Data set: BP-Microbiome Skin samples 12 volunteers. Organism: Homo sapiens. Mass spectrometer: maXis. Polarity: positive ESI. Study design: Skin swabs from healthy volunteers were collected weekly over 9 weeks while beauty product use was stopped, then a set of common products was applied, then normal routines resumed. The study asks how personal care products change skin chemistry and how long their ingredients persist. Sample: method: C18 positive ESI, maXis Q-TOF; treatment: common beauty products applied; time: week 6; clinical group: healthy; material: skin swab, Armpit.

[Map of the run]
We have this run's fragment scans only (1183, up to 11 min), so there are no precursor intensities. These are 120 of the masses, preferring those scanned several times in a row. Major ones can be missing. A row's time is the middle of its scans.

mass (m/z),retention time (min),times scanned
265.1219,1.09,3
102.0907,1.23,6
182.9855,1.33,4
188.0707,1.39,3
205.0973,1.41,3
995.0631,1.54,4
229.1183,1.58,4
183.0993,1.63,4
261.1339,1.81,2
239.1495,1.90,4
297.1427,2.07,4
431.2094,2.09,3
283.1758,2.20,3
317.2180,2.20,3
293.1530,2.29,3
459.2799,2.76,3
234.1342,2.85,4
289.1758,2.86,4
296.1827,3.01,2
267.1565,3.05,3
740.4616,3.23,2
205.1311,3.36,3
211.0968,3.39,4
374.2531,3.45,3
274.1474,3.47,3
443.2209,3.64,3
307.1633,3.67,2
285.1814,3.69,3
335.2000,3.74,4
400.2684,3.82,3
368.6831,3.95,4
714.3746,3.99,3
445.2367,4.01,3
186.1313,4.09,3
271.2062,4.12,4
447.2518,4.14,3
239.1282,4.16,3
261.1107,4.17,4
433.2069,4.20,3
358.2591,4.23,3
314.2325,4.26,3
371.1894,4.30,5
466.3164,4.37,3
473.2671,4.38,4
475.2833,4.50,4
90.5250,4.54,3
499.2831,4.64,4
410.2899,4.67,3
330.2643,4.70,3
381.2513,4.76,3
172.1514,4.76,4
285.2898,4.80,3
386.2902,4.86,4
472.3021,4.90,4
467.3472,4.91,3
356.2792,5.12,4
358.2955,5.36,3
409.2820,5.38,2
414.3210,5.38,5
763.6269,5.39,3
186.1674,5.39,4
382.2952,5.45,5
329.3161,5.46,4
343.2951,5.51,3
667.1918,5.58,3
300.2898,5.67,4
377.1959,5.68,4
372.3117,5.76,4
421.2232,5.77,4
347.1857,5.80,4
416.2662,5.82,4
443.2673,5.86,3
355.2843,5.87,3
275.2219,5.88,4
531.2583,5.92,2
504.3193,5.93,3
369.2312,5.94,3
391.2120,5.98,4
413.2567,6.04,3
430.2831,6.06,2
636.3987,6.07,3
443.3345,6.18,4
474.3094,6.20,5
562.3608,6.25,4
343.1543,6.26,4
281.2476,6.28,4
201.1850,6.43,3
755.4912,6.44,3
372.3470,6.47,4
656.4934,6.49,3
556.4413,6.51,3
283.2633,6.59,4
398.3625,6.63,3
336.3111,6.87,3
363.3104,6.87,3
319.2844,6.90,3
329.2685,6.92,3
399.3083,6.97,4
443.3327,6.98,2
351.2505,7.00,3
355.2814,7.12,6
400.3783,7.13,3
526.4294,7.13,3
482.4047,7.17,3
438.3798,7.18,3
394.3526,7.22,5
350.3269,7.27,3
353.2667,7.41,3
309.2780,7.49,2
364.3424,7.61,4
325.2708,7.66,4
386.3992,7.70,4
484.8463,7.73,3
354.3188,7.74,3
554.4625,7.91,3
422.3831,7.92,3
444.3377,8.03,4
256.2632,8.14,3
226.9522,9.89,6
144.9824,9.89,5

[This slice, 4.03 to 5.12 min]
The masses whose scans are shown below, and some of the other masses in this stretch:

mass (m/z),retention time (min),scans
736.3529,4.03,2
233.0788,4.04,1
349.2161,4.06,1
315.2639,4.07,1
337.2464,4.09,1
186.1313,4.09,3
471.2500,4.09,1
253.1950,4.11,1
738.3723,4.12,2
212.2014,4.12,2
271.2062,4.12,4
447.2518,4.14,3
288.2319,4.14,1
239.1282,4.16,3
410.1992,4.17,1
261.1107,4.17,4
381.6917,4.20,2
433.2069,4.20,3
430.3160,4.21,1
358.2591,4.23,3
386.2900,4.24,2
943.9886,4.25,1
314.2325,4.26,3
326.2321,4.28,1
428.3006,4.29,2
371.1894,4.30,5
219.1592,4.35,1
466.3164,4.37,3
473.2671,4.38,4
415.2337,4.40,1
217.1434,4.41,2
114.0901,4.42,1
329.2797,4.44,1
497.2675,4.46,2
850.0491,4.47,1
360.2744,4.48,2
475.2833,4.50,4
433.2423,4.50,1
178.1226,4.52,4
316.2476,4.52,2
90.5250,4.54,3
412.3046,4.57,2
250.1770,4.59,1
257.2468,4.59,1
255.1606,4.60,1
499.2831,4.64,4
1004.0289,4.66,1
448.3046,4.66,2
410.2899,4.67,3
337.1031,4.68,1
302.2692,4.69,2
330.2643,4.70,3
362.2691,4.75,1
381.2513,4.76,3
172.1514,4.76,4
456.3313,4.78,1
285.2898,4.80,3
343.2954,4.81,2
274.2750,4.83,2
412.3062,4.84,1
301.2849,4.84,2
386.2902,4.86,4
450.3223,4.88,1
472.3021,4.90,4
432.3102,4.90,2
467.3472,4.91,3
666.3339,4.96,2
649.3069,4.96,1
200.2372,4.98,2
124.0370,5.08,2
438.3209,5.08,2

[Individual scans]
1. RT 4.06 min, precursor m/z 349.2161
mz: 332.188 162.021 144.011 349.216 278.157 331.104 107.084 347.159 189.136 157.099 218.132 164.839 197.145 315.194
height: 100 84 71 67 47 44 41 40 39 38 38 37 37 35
Losses from the precursor: NH3 to 332.188.

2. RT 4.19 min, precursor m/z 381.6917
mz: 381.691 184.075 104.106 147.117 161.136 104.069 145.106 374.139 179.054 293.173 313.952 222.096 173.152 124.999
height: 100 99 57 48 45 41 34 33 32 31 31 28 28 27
Fragments with one fitting formula: 147.117 C11H15+, 104.106 C5H14NO+, 104.069 C4H10NO2+. Possible markers: 104.106 (choline).

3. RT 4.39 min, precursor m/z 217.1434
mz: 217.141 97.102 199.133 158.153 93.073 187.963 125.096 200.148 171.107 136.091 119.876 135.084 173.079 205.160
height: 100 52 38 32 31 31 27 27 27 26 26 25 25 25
C11H21O4+; most likely C11H20O4 as [M+H]+. No structure assigned. Much of the strong signal is not assigned to this ion.

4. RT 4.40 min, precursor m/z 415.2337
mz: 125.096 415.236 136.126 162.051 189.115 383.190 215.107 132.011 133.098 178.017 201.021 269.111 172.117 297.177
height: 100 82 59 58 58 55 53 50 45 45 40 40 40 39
Best ion formula, uncertain: C21H35O8+. Possibly formed in the source. Much of the strong signal is not assigned to this ion.

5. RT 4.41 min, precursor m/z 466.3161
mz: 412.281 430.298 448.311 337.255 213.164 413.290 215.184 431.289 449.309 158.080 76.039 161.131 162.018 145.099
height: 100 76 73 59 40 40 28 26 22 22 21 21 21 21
Tentatively glycocholic acid, CC(CCC(=O)NCC(=O)O)C1CCC2C3C(O)CC4CC(O)CCC4(C)C3CC(O)C12C or a related isomer (C26H43NO6, [M+H]+). Likely class: Steroids and steroid derivatives.
Peak assignments:
  m/z 76.039 C2H6NO2+
  m/z 158.080 C7H12NO3+
  m/z 161.131 C12H17+
  m/z 213.164 C16H21+
  m/z 337.255 C24H33O+
  m/z 413.290 C23H41O6+ (C3H3N lost)
  m/z 430.298 C26H40NO4+ (2 H2O lost)

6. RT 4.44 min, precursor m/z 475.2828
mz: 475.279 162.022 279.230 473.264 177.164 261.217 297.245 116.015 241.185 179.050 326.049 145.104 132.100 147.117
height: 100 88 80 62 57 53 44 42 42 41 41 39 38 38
Best ion formula, uncertain: C23H43N2O6S+. Likely class: Carboxylic acids and derivatives. This scan alone may not settle the call.
Peak assignments:
  m/z 116.015 C4H6NOS+
  m/z 145.104 C8H17S+
  m/z 147.117 C11H15+
  m/z 162.022 C5H8NO3S+
  m/z 177.164 C13H21+
  m/z 179.050 C13H7O+
  m/z 261.217 C13H29N2O3+
  m/z 475.279 C23H43N2O6S+ precursor

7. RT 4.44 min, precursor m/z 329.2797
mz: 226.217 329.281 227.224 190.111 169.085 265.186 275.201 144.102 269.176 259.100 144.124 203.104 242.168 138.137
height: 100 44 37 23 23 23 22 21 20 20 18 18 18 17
Best ion formula, uncertain: C18H37N2O3+.

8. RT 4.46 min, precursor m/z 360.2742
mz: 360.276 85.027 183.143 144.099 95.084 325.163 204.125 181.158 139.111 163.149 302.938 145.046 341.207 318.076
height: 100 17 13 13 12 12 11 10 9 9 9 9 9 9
Best ion formula, uncertain: C19H38NO5+. This scan alone may not settle the call.

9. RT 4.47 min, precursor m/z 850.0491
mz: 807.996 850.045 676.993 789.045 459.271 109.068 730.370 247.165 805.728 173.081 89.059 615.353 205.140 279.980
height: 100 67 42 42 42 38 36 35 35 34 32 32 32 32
Losses from the precursor: C3H6 to 807.996. Fragments with one fitting formula: 89.059 C4H9O2+. Possible markers: 89.059 (polyethylene glycol unit).

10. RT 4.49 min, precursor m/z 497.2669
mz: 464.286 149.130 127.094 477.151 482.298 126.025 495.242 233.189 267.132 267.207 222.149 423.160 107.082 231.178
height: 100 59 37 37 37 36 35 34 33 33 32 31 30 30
Tentatively LTD4, CCCCCC=CCC=CC=CC=CC(SCC(N)C(=O)NCC(=O)O)C(O)CCCC(=O)O or a related isomer (C25H40N2O6S, [M+H]+). This scan alone may not settle the call.
Peak assignments:
  m/z 107.082 C3H11N2O2+
  m/z 222.149 C13H20NO2+
  m/z 231.178 C13H27OS+
  m/z 233.189 C16H25O+
  m/z 267.132 C13H19N2O4+
  m/z 267.207 C15H27N2O2+

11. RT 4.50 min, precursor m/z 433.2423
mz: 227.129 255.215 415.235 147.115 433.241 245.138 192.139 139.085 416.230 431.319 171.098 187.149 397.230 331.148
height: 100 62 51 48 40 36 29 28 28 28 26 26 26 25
Best ion formula, uncertain: C21H37O9+. This scan alone may not settle the call. Much of the strong signal is not assigned to this ion.

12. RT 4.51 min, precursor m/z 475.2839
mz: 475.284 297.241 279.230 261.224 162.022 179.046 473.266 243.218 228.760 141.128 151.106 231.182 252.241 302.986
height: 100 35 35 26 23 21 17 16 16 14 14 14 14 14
C23H43N2O6S+; most likely C23H42N2O6S as [M+H]+. No structure assigned. Likely class: Carboxylic acids and derivatives. This scan alone may not settle the call.
Peak assignments:
  m/z 141.128 C9H17O+
  m/z 162.022 C5H8NO3S+
  m/z 179.046 C8H7N2O3+
  m/z 261.224 C15H33OS+
  m/z 297.241 C18H33O3+ (C5H10N2O3S lost)
  m/z 475.284 C23H43N2O6S+ precursor

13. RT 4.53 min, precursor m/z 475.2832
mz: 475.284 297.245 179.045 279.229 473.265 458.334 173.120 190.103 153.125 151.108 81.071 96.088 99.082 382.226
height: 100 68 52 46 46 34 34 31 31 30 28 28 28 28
Best ion formula, uncertain: C23H43N2O6S+. This scan alone may not settle the call.
Peak assignments:
  m/z 81.071 C6H9+
  m/z 99.082 C6H11O+
  m/z 151.108 C5H15N2O3+
  m/z 179.045 C8H7N2O3+
  m/z 382.226 C17H36NO6S+ (C6H7N lost)
  m/z 475.284 C23H43N2O6S+ precursor

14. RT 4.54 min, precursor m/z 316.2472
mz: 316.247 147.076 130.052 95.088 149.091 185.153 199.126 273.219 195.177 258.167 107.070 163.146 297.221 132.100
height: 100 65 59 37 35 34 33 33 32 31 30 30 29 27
Ion formula C17H34NO4+; adduct and structure open. This scan alone may not settle the call. Much of the strong signal is not assigned to this ion.

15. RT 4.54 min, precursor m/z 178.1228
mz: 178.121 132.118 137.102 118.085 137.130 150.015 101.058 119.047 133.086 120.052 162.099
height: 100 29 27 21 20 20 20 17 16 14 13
Ion formula C11H16NO+; adduct and structure open. This scan alone may not settle the call.

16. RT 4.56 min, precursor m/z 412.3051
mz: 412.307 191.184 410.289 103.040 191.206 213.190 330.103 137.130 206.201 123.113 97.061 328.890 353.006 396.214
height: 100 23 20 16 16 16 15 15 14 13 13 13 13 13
Best ion formula, uncertain: C23H42NO5+. This scan alone may not settle the call. Much of the strong signal is not assigned to this ion.

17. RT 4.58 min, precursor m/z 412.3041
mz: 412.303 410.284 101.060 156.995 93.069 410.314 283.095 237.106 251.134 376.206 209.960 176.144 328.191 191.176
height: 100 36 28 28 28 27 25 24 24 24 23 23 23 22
Best ion formula, uncertain: C23H42NO5+. This scan alone may not settle the call. Much of the strong signal is not assigned to this ion.

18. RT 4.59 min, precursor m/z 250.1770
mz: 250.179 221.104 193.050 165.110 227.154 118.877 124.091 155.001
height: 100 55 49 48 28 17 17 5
Best ion formula, uncertain: C13H25NNaO2+. This ion alone may not settle the call. Much of the strong signal is not assigned to this ion.

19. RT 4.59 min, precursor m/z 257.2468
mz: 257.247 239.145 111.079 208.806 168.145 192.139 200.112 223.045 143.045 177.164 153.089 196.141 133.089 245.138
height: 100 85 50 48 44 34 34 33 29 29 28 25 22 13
Best ion formula, uncertain: C16H33O2+. This scan alone may not settle the call. Much of the strong signal is not assigned to this ion.

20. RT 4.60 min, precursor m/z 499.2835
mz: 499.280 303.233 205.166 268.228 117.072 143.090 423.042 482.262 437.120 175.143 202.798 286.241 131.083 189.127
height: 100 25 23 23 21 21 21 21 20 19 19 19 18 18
Tentatively Leukotriene D-3, CCCCCCCCC=CC=CC=CC(SCC(N)C(=O)NCC(=O)O)C(O)CCCC(=O)O or a related isomer (C25H42N2O6S, [M+H]+). This scan alone may not settle the call.
Peak assignments:
  m/z 117.072 C6H13S+
  m/z 131.083 C5H11N2O2+
  m/z 143.090 C8H15S+
  m/z 175.143 C8H19N2O2+
  m/z 189.127 C13H17O+
  m/z 268.228 C16H30NO2+
  m/z 499.280 C25H43N2O6S+ precursor

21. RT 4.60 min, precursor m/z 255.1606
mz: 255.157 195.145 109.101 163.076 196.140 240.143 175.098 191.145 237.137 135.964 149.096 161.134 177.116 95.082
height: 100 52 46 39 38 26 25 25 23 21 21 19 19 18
Best ion formula, uncertain: C14H23O4+. This scan alone may not settle the call. Much of the strong signal is not assigned to this ion.

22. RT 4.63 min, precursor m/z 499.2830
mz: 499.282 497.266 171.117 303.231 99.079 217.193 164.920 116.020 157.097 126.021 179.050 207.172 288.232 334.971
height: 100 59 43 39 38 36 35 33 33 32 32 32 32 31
Best ion formula, uncertain: C25H43N2O6S+. This scan alone may not settle the call.
Peak assignments:
  m/z 99.079 C6H11O+
  m/z 126.021 C2H8NO3S+
  m/z 157.097 C7H13N2O2+
  m/z 171.117 C13H15+
  m/z 179.050 C13H7O+
  m/z 217.193 C16H25+
  m/z 288.232 C19H30NO+
  m/z 303.231 C20H31O2+ (C5H12N2O4S lost)
  m/z 499.282 C25H43N2O6S+ precursor

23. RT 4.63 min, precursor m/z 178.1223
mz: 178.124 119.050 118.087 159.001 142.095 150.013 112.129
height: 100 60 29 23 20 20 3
Ion formula C11H16NO+; adduct and structure open. This scan alone may not settle the call.

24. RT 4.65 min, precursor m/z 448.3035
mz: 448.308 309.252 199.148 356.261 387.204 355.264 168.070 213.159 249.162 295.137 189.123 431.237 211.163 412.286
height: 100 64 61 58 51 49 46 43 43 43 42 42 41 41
Best ion formula, uncertain: C26H42NO5+. This scan alone may not settle the call. Much of the strong signal is not assigned to this ion.

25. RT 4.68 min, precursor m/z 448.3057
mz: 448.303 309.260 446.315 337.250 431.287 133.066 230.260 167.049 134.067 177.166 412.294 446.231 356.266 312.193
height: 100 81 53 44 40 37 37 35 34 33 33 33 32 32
Best ion formula, uncertain: C26H42NO5+. Much of the strong signal is not assigned to this ion.

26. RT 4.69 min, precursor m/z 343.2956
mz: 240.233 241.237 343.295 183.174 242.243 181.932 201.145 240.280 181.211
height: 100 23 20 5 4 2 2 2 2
Ion formula C19H39N2O3+; adduct and structure open. Likely class: Carboxylic acids and derivatives. This scan alone may not settle the call.
Peak assignments:
  m/z 183.174 C12H23O+ (C7H16N2O2 lost)
  m/z 240.233 C15H30NO+ (C4H9NO2 lost)
  m/z 343.295 C19H39N2O3+ precursor

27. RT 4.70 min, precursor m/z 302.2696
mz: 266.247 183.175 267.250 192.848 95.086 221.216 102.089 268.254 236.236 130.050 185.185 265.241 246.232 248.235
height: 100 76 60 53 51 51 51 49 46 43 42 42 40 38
Losses from the precursor: 2 H2O to 266.247. Fragments with one fitting formula: 95.086 C7H11+.

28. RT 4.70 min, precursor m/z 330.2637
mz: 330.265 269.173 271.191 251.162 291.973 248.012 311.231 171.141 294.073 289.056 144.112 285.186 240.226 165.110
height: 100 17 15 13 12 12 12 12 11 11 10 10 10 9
Best ion formula, uncertain: C18H36NO4+. This scan alone may not settle the call.

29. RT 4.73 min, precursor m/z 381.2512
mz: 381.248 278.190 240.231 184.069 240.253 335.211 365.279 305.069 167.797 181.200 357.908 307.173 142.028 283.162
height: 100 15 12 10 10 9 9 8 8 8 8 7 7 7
Losses from the precursor: C2H6O to 335.211, C2H8NO4P to 240.231.

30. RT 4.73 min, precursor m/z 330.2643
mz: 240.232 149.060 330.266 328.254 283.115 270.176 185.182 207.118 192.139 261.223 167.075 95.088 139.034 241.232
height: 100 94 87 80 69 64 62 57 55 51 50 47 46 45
Best ion formula, uncertain: C18H36NO4+. Much of the strong signal is not assigned to this ion.

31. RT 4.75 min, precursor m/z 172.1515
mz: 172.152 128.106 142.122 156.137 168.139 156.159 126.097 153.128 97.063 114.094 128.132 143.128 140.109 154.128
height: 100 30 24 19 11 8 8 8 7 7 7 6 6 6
No annotation.

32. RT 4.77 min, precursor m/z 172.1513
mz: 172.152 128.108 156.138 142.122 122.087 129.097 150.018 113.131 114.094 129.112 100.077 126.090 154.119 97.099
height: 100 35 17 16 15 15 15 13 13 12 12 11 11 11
Not annotated.

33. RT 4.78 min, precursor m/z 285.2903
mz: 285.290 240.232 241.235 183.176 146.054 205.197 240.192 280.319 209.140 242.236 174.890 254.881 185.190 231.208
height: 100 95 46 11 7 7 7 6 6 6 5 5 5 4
Best ion formula, uncertain: C17H37N2O+.
Peak assignments:
  m/z 185.190 C12H25O+ (C5H12N2 lost)
  m/z 240.232 C15H30NO+ (C2H7N lost)
  m/z 285.290 C17H37N2O+ precursor
Possible structures for C17H36N2O [M+H]+ (probability):
  N-[2-(dimethylamino)ethyl]tridecanamide, CCCCCCCCCCCCC(=O)NCCN(C)C (17%)
  N-[3-(Dimethylamino)propyl]dodecanamide, CCCCCCCCCCCC(=O)NCCCN(C)C (10%)
  N-[3-(ethylamino)propyl]dodecanamide, CCCCCCCCCCCC(=O)NCCCNCC (9%)
  other (64%)

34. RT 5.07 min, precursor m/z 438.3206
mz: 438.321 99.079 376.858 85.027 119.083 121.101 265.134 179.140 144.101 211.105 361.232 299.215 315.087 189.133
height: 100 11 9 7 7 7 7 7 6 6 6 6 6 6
CAR 18:3;O, C25H43NO5, [M+H]+; acylcarnitine by its class-specific fragments.
Peak assignments:
  m/z 85.027 C4H5O2+
  m/z 99.079 C6H11O+
  m/z 121.101 C9H13+
  m/z 144.101 C7H14NO2+
  m/z 438.321 C25H44NO5+ precursor

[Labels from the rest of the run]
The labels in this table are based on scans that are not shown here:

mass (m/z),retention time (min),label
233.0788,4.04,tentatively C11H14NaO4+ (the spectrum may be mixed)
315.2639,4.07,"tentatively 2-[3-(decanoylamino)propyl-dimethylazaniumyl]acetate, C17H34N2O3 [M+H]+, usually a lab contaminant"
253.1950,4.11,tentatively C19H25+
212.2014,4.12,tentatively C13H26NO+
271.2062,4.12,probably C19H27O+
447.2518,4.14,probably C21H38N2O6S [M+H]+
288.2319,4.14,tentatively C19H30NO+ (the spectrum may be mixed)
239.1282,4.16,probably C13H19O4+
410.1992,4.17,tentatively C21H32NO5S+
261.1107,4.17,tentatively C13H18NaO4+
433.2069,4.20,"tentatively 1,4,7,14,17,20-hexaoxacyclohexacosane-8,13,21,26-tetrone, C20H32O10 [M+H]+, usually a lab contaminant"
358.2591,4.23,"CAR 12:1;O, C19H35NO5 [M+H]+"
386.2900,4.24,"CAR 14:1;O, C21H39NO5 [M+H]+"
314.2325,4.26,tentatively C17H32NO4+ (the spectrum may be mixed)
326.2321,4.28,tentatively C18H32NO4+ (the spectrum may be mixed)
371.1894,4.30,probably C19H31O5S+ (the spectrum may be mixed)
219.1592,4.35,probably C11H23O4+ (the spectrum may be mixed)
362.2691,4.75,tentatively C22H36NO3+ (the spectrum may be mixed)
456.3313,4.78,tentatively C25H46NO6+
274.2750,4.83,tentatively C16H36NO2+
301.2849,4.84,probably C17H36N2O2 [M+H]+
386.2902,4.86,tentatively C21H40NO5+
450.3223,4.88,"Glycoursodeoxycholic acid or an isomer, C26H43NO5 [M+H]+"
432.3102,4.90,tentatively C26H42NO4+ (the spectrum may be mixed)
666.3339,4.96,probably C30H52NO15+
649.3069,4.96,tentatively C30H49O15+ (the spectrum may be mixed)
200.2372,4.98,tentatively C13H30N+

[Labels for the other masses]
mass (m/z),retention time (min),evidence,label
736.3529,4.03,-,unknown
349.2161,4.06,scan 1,unknown
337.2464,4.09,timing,"probably [M+Na]+ of the molecule that gives 315.2639 (C17H34N2O3), usually a lab contaminant"
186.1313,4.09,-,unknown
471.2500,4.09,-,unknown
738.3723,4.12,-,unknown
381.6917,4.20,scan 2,unknown
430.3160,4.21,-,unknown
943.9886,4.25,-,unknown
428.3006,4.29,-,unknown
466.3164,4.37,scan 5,"tentatively glycocholic acid or an isomer, C26H43NO6 [M+H]+"
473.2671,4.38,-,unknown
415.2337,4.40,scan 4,tentatively C21H35O8+ (the spectrum may be mixed)
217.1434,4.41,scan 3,probably C11H20O4 [M+H]+ (the spectrum may be mixed)
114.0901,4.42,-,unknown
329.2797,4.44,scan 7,tentatively C18H37N2O3+
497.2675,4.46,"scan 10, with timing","tentatively LTD4 or an isomer, C25H40N2O6S [M+H]+, though it may just be [M+Na]+ of the molecule that gives 475.2833 (C23H42N2O6S)"
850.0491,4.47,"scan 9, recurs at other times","unknown (perhaps background, or a peak's tail)"
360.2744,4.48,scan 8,tentatively C19H38NO5+
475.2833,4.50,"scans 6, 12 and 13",probably C23H42N2O6S [M+H]+
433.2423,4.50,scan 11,tentatively C21H37O9+ (the spectrum may be mixed)
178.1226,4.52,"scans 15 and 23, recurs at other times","probably C11H16NO+ (perhaps background, or a peak's tail)"
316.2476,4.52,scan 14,probably C17H34NO4+ (the spectrum may be mixed)
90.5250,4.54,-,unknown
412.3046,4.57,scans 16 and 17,tentatively C23H42NO5+ (the spectrum may be mixed)
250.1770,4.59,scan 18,tentatively C13H25NNaO2+ (the spectrum may be mixed)
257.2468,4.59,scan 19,tentatively C16H33O2+ (the spectrum may be mixed)
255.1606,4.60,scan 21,tentatively C14H23O4+ (the spectrum may be mixed)
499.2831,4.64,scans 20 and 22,"tentatively Leukotriene D-3 or an isomer, C25H42N2O6S [M+H]+"
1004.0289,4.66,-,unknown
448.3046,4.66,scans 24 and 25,tentatively C26H42NO5+ (the spectrum may be mixed)
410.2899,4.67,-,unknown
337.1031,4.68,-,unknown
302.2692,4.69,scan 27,unknown
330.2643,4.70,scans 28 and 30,tentatively C18H36NO4+
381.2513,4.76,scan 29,unknown
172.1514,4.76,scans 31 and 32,unknown
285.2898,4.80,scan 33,tentatively C17H37N2O+
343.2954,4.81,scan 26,probably C19H39N2O3+
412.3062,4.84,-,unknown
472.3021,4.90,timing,probably [M+Na]+ of the molecule that gives 450.3223 (Glycoursodeoxycholic acid or an isomer)
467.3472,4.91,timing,probably [M+NH4]+ of the molecule that gives 450.3223 (Glycoursodeoxycholic acid or an isomer)
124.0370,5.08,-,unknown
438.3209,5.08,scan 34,"CAR 18:3;O, C25H43NO5 [M+H]+"

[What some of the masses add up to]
- At 4.07 min, 2 masses probably come from one molecule, tentatively 2-[3-(decanoylamino)propyl-dimethylazaniumyl]acetate (C17H34N2O3), usually a lab contaminant: 315.2639 [M+H]+ and 337.2464 [M+Na]+.
- At 4.88 min, 3 masses probably come from one molecule, Glycoursodeoxycholic acid or an isomer (C26H43NO5): 450.3223 [M+H]+, 472.3021 [M+Na]+ and 467.3472 [M+NH4]+.